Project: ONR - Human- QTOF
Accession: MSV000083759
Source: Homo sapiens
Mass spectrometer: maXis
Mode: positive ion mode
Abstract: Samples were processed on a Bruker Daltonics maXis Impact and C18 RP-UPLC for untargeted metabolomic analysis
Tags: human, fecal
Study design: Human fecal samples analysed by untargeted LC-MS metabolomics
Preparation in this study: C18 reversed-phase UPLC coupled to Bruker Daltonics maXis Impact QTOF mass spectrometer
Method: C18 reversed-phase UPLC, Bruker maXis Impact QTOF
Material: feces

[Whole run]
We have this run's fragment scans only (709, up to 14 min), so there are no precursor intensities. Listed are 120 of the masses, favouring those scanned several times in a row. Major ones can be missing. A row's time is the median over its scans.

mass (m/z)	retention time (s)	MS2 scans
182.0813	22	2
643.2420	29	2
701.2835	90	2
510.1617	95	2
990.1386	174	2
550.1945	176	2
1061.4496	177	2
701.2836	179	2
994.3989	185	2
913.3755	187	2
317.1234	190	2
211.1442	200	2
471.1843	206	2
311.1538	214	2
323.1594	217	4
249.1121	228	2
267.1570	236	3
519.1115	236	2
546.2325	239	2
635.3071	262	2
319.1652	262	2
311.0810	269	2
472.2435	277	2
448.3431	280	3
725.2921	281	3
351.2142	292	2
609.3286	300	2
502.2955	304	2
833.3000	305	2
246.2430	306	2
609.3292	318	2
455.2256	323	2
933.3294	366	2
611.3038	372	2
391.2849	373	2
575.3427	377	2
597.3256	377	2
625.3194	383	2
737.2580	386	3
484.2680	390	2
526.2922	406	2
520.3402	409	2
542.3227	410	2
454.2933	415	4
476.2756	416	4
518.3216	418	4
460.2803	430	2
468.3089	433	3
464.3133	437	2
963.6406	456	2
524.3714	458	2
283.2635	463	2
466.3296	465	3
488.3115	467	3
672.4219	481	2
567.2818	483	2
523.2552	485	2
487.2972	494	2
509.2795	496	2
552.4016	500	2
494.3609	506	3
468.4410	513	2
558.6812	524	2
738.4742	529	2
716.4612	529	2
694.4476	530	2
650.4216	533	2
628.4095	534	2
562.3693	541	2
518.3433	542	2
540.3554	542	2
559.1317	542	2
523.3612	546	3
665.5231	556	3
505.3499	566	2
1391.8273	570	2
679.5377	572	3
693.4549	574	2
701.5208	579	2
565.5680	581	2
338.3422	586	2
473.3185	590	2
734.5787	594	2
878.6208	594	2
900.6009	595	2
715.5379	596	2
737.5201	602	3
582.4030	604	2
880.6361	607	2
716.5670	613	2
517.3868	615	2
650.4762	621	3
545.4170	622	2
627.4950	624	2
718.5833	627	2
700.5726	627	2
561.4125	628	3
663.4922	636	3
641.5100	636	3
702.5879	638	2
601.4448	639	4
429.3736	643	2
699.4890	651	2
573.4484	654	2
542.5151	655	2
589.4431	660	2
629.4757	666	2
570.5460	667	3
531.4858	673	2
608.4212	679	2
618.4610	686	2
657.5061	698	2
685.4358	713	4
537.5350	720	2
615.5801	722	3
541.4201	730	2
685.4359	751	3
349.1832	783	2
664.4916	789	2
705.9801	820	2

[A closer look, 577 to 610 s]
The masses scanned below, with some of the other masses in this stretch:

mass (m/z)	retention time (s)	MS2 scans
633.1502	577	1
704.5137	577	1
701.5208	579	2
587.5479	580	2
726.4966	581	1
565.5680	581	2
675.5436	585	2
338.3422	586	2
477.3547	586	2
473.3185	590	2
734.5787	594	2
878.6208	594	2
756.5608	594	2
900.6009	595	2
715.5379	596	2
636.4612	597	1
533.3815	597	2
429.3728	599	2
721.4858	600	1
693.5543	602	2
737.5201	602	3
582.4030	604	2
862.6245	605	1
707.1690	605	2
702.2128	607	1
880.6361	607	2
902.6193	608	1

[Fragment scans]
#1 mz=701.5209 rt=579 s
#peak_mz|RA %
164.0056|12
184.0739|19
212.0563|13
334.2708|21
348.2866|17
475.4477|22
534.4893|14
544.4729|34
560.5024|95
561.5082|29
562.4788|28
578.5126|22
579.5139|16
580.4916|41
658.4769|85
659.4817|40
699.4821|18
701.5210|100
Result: Ion formula probably C36H75N2NaO7P+. Another ion of the same compound would help confirm this.
Peaks: 334.2708 C19H37NNaO2+; 348.2866 C20H39NNaO2+; 534.4893 C34H64NO3+; 544.4729 C35H62NO3+; 560.5024 C34H67NNaO3+; 562.4788 C33H65NNaO4+; 578.5126 C34H69NNaO4+; 579.5139 C33H72O5P+; 658.4769 C34H70NNaO7P+ loss of C2H5N; 701.5210 C36H75N2NaO7P+ precursor

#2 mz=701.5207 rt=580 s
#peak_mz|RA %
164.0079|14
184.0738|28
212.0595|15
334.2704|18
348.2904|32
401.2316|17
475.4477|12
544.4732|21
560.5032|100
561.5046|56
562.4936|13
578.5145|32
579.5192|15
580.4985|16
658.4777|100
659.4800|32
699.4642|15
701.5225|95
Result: The ion is C36H75N2NaO7P+. Likely class: Organic phosphoric acids and derivatives. Another ion of the same compound would help confirm this.
Peaks: 164.0079 C2H8NNaO4P+; 348.2904 C22H38NO2+; 544.4732 C35H62NO3+; 560.5032 C34H67NNaO3+; 658.4777 C34H70NNaO7P+ loss of C2H5N; 701.5225 C36H75N2NaO7P+ precursor

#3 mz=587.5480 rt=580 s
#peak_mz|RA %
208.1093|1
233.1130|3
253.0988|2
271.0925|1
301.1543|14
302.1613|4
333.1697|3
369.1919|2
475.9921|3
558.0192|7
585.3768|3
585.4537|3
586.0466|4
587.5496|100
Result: The ion is C36H72N2NaO2+. Another ion of the same compound would help confirm this.

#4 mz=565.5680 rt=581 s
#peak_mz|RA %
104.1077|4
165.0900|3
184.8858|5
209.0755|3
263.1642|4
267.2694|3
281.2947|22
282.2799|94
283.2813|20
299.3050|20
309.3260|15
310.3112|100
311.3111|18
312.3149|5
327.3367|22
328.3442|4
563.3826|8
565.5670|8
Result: [M+H]+ of C36H72N2O2; probably N-[2-(hexadecanoylamino)ethyl]octadecanamide, CCCCCCCCCCCCCCCCCC(=O)NCCNC(=O)CCCCCCCCCCCCCCC or a near isomer. Likely class: Fatty Acyls.
Peaks: 104.1077 C5H14NO+; 281.2947 C18H37N2+; 282.2799 C18H36NO+; 299.3050 C18H39N2O+; 309.3260 C20H41N2+; 310.3112 C20H40NO+; 327.3367 C20H43N2O+; 565.5670 C36H73N2O2+ precursor

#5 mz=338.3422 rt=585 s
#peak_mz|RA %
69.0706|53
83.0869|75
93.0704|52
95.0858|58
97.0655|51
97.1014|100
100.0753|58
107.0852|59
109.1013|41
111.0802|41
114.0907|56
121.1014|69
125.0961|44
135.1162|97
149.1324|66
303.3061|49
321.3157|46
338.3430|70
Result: Ion C22H44NO+, likely [M+H]+ of C22H43NO; structure open.
Peaks: 69.0706 C5H9+; 93.0704 C7H9+; 95.0858 C7H11+; 97.0655 C6H9O+; 97.1014 C7H13+; 100.0753 C5H10NO+; 107.0852 C8H11+; 109.1013 C8H13+; 111.0802 C7H11O+; 114.0907 C6H12NO+; 121.1014 C9H13+; 125.0961 C8H13O+; 135.1162 C10H15+; 149.1324 C11H17+; 321.3157 C22H41O+ loss of NH3; 338.3430 C22H44NO+ precursor

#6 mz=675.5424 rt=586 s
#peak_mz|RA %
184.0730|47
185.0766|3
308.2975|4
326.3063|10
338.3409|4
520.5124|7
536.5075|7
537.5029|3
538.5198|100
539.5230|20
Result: Ranked ion formulas (unconfirmed): C37H76N2O6P+, score 0.13. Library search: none.

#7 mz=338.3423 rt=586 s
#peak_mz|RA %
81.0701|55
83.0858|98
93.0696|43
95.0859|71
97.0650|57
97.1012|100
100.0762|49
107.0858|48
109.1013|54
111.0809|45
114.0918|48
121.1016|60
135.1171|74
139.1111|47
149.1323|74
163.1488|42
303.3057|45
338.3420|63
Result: Ion C22H44NO+, likely [M+H]+ of C22H43NO; structure open. Likely class: Fatty Acyls.
Peaks: 81.0701 C6H9+; 83.0858 C6H11+; 93.0696 C7H9+; 95.0859 C7H11+; 97.0650 C6H9O+; 97.1012 C7H13+; 100.0762 C5H10NO+; 107.0858 C8H11+; 109.1013 C8H13+; 111.0809 C7H11O+; 114.0918 C6H12NO+; 121.1016 C9H13+; 135.1171 C10H15+; 139.1111 C9H15O+; 149.1323 C11H17+; 163.1488 C12H19+; 303.3057 C22H39+ loss of H2O + NH3; 338.3420 C22H44NO+ precursor

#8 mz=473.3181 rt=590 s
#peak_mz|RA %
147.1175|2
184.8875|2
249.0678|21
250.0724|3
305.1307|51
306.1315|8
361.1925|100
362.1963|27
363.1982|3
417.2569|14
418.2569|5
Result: Ion C29H46O3P+, likely [M+H]+ of C29H45O3P; structure open. Likely class: Benzene and substituted derivatives.
Ranked candidates for C29H45O3P [M+H]+: CC(C)(C)c1ccc(OP(C)(=O)Oc2ccc(C(C)(C)C)cc2C(C)(C)C)c(C(C)(C)C)c1, p=0.25; bis(2,4-ditert-butylphenyl) methyl phosphite, COP(Oc1ccc(C(C)(C)C)cc1C(C)(C)C)Oc1ccc(C(C)(C)C)cc1C(C)(C)C, p=0.14; Cc1cc(C(C)(C)C)c(OP(O)Oc2ccc(C(C)(C)C)cc2C(C)(C)C)c(C(C)(C)C)c1, p=0.11; something else, p=0.50
Peaks: 249.0678 C13H14O3P+; 305.1307 C17H22O3P+; 361.1925 C21H30O3P+; 417.2569 C25H38O3P+ loss of C4H8

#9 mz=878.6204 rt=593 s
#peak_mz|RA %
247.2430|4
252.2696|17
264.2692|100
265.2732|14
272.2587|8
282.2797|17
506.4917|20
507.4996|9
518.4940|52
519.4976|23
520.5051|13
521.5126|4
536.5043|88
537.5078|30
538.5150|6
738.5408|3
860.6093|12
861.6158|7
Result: A weak lead: Hex2Cer 34:1;O3, C46H87NO14, [M+H]+.
Peaks: 252.2696 C17H34N+; 264.2692 C18H34N+; 272.2587 C16H34NO2+; 282.2797 C18H36NO+; 506.4917 C33H64NO2+; 518.4940 C34H64NO2+; 536.5043 C34H66NO3+; 860.6093 C46H86NO13+ loss of H2O

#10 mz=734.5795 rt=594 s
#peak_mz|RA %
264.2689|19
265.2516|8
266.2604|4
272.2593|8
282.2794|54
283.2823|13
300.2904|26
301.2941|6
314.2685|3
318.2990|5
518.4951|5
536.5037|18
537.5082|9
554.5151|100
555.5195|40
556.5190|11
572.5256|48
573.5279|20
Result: Ion C40H80NO10+, likely [M+H]+ of C40H79NO10; structure open. Likely class: Sphingolipids.
Peaks: 264.2689 C18H34N+; 272.2593 C16H34NO2+; 282.2794 C18H36NO+; 300.2904 C18H38NO2+; 536.5037 C34H66NO3+; 554.5151 C34H68NO4+; 572.5256 C34H70NO5+

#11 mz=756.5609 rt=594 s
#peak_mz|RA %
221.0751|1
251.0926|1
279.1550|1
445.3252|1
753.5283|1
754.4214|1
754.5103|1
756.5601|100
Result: Elutes with scan 10, and the two masses fit one molecule, C40H79NO10, as [M+H]+ there and [M+Na]+ here. That would make the ion C40H79NNaO10+.

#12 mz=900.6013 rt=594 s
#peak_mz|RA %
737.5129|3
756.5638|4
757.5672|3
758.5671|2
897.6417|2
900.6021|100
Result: Appears at about the same time as scan 9, and the two masses fit one molecule, C46H87NO14, as [M+H]+ there and [M+Na]+ here. A weak lead: Hex2Cer 34:1;O3, C46H87NO14, [M+Na]+. Another ion of the same compound would help confirm this.
Peaks: 756.5638 C42H78NO10+; 757.5672 C39H81O13+; 900.6021 C46H87NNaO14+ precursor

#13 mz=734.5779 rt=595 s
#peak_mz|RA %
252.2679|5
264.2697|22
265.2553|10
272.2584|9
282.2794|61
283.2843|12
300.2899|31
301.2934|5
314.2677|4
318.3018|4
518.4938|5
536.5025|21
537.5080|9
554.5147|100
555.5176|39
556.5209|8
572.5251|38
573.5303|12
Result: Ion C40H80NO10+, likely [M+H]+ of C40H79NO10; structure open. Likely class: Sphingolipids.
Peaks: 252.2679 C17H34N+; 264.2697 C18H34N+; 272.2584 C16H34NO2+; 282.2794 C18H36NO+; 300.2899 C18H38NO2+; 536.5025 C34H66NO3+; 554.5147 C34H68NO4+; 572.5251 C34H70NO5+

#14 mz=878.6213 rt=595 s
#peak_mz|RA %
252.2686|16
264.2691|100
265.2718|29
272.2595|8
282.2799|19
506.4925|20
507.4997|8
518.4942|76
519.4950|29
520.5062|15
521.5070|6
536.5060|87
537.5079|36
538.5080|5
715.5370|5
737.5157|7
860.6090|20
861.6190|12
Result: A weak lead: Hex2Cer 34:1;O3, C46H87NO14, [M+H]+.
Peaks: 252.2686 C17H34N+; 264.2691 C18H34N+; 272.2595 C16H34NO2+; 282.2799 C18H36NO+; 506.4925 C33H64NO2+; 518.4942 C34H64NO2+; 536.5060 C34H66NO3+; 715.5370 C40H75O10+; 860.6090 C46H86NO13+ loss of H2O; 861.6190 C46H87NO13+•

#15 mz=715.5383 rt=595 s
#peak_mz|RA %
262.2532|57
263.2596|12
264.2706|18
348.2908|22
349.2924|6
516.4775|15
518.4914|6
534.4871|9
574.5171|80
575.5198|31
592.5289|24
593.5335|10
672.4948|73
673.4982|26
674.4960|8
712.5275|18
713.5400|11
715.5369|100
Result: The ion is C37H77N2NaO7P+. Likely class: Organic phosphoric acids and derivatives.
Peaks: 262.2532 C18H32N+; 348.2908 C22H38NO2+; 516.4775 C34H62NO2+; 574.5171 C35H69NNaO3+; 592.5289 C35H71NNaO4+; 672.4948 C35H72NNaO7P+ loss of C2H5N; 715.5369 C37H77N2NaO7P+ precursor

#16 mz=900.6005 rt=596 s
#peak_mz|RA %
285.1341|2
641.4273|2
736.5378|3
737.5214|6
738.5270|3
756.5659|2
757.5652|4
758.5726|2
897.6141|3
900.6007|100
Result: Elutes with scan 9, and the two masses fit one molecule, C46H87NO14, as [M+H]+ there and [M+Na]+ here. A weak lead: Hex2Cer 34:1;O3, C46H87NO14, [M+Na]+. Another ion of the same compound would help confirm this.
Peaks: 285.1341 C14H21O6+; 641.4273 C35H61O10+; 757.5652 C39H81O13+; 900.6007 C46H87NNaO14+ precursor

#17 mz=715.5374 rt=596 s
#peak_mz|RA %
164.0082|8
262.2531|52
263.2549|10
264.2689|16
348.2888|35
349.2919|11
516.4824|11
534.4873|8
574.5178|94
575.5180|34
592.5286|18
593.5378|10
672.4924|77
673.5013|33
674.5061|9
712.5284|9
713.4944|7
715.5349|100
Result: The ion is C37H77N2NaO7P+.
Peaks: 164.0082 C2H8NNaO4P+; 262.2531 C18H32N+; 264.2689 C18H34N+; 574.5178 C35H69NNaO3+; 575.5180 C34H72O4P+; 592.5286 C35H71NNaO4+; 672.4924 C35H72NNaO7P+ loss of C2H5N; 715.5349 C37H77N2NaO7P+ precursor

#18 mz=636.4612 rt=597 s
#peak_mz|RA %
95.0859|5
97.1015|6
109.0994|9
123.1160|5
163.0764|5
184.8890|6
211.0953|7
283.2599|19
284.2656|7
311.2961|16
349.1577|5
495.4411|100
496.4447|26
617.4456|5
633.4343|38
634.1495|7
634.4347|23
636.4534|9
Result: Fragments are those of a phosphatidylethanolamine. Mass fits PE 28:0, C33H66NO8P, as [M+H]+. Sum composition; the individual chains are not resolved.
Peaks: 95.0859 C7H11+; 97.1015 C7H13+; 123.1160 C9H15+; 163.0764 C10H11O2+; 495.4411 C31H59O4+; 636.4534 C33H67NO8P+ precursor

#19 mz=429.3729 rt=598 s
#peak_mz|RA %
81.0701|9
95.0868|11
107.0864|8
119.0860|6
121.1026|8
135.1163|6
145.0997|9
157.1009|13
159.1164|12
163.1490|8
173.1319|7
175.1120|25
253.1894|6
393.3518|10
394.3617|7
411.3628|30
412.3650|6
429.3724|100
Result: Ion C29H49O2+, likely [M+H]+ of C29H48O2; structure open. Likely class: Steroids and steroid derivatives.
Ranked candidates for C29H48O2 [M+H]+: 1alpha-Hydroxyvitamin D5, C=C1C(=CC=C2CCCC3(C)C2CCC3C(C)CCC(CC)C(C)C)CC(O)CC1O, p=0.10; 6alpha-hydroxystigmast-4-en-3-one, CCC(CCC(C)C1CCC2C3CC(O)C4=CC(=O)CCC4(C)C3CCC12C)C(C)C, p=0.09; CCC(CCC(C)C1CCC2C3C(=O)C=C4CC(O)CCC4(C)C3CCC12C)C(C)C, p=0.08; 1alpha-hydroxy-26,27-dimethylvitamin D3, C=C1C(=CC=C2CCCC3(C)C2CCC3C(C)CCCC(CC)CC)CC(O)CC1O, p=0.03; something else, p=0.70
Peaks: 81.0701 C6H9+; 107.0864 C8H11+; 119.0860 C9H11+; 135.1163 C10H15+; 157.1009 C12H13+; 159.1164 C12H15+; 163.1490 C12H19+; 173.1319 C13H17+; 175.1120 C12H15O+; 393.3518 C29H45+ loss of 2 H2O; 411.3628 C29H47O+ loss of H2O; 429.3724 C29H49O2+ precursor

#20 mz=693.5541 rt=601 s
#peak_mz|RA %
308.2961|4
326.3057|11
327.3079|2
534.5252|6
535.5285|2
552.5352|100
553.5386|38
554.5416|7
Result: Lipid PE-Cer 35:0;O3 (C37H77N2O7P, [M+H]+); chains and positions are not fixed.
Peaks: 326.3057 C20H40NO2+; 534.5252 C35H68NO2+; 552.5352 C35H70NO3+

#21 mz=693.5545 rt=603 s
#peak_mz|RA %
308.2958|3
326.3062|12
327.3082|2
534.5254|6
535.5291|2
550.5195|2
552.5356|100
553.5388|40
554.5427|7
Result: Lipid PE-Cer 35:0;O3 (C37H77N2O7P, [M+H]+); chains and positions are not fixed.
Peaks: 326.3062 C20H40NO2+; 534.5254 C35H68NO2+; 552.5356 C35H70NO3+

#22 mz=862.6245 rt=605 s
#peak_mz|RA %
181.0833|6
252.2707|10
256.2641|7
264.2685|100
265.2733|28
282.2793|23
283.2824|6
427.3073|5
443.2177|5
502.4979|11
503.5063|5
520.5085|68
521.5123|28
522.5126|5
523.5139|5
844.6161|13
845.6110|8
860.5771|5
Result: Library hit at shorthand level: Hex2Cer 18:1;O2/16:0 | C46H87NO13 | [M+H]+.
Peaks: 256.2641 C16H34NO+; 264.2685 C18H34N+; 282.2793 C18H36NO+; 502.4979 C34H64NO+; 520.5085 C34H66NO2+; 844.6161 C46H86NO12+ loss of H2O

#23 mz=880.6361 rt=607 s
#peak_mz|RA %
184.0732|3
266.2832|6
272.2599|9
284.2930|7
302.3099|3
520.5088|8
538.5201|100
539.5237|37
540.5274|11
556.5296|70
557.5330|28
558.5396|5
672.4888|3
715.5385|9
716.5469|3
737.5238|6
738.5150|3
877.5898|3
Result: Ion formula probably C46H90NO14+. Another ion of the same compound would help confirm this.
Peaks: 520.5088 C34H66NO2+; 538.5201 C34H68NO3+; 556.5296 C34H70NO4+

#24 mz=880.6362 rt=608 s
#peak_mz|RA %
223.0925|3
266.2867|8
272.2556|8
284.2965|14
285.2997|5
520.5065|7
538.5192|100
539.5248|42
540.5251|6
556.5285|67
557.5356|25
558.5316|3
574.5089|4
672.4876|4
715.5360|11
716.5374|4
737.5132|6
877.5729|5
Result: Ion formula probably C46H90NO14+. Another ion of the same compound would help confirm this.
Peaks: 538.5192 C34H68NO3+; 556.5285 C34H70NO4+; 715.5360 C40H75O10+

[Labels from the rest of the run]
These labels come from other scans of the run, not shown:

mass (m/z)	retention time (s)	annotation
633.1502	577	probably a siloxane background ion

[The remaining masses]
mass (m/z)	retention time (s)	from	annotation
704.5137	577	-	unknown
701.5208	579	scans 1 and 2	tentatively C36H75N2NaO7P+
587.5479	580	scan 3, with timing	probably [M+Na]+ of the molecule that gives 565.5680 (likely N-[2-(hexadecanoylamino)ethyl]octadecanamide or an isomer), usually a lab contaminant
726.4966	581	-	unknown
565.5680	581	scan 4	likely N-[2-(hexadecanoylamino)ethyl]octadecanamide or an isomer, C36H72N2O2 [M+H]+, usually a lab contaminant
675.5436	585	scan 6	unknown
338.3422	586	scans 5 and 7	probably C22H43NO [M+H]+
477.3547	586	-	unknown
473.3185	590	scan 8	probably C29H45O3P [M+H]+
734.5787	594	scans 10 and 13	probably C40H79NO10 [M+H]+
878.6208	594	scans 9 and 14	tentatively Hex2Cer 34:1;O3, C46H87NO14 [M+H]+
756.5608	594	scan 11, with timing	probably [M+Na]+ of the molecule that gives 734.5787 (C40H79NO10)
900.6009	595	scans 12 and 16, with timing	probably [M+Na]+ of the molecule that gives 878.6208 (tentatively Hex2Cer 34:1;O3)
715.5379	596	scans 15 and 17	C37H77N2NaO7P+
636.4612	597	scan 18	PE 28:0, C33H66NO8P [M+H]+
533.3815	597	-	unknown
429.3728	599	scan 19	probably C29H48O2 [M+H]+
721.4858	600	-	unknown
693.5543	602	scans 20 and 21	PE-Cer 35:0;O3, C37H77N2O7P [M+H]+
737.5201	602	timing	probably [M+2Na-H]+ of the molecule that gives 693.5543 (PE-Cer 35:0;O3)
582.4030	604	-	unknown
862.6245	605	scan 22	putatively Hex2Cer 18:1;O2/16:0, C46H87NO13 [M+H]+
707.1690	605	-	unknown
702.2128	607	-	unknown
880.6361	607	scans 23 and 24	tentatively C46H90NO14+
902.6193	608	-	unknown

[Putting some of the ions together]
- At 581 s, 2 masses probably come from one molecule, likely N-[2-(hexadecanoylamino)ethyl]octadecanamide or an isomer (C36H72N2O2), usually a lab contaminant: 565.5680 [M+H]+ and 587.5479 [M+Na]+.
- At 594 s, 2 masses probably come from one molecule, C40H79NO10: 734.5787 [M+H]+ and 756.5608 [M+Na]+.
- At 594 s, 2 masses probably come from one molecule, tentatively Hex2Cer 34:1;O3 (C46H87NO14): 878.6208 [M+H]+ and 900.6009 [M+Na]+.
- At 602 s, 2 masses probably come from one molecule, PE-Cer 35:0;O3 (C37H77N2O7P): 693.5543 [M+H]+ and 737.5201 [M+2Na-H]+.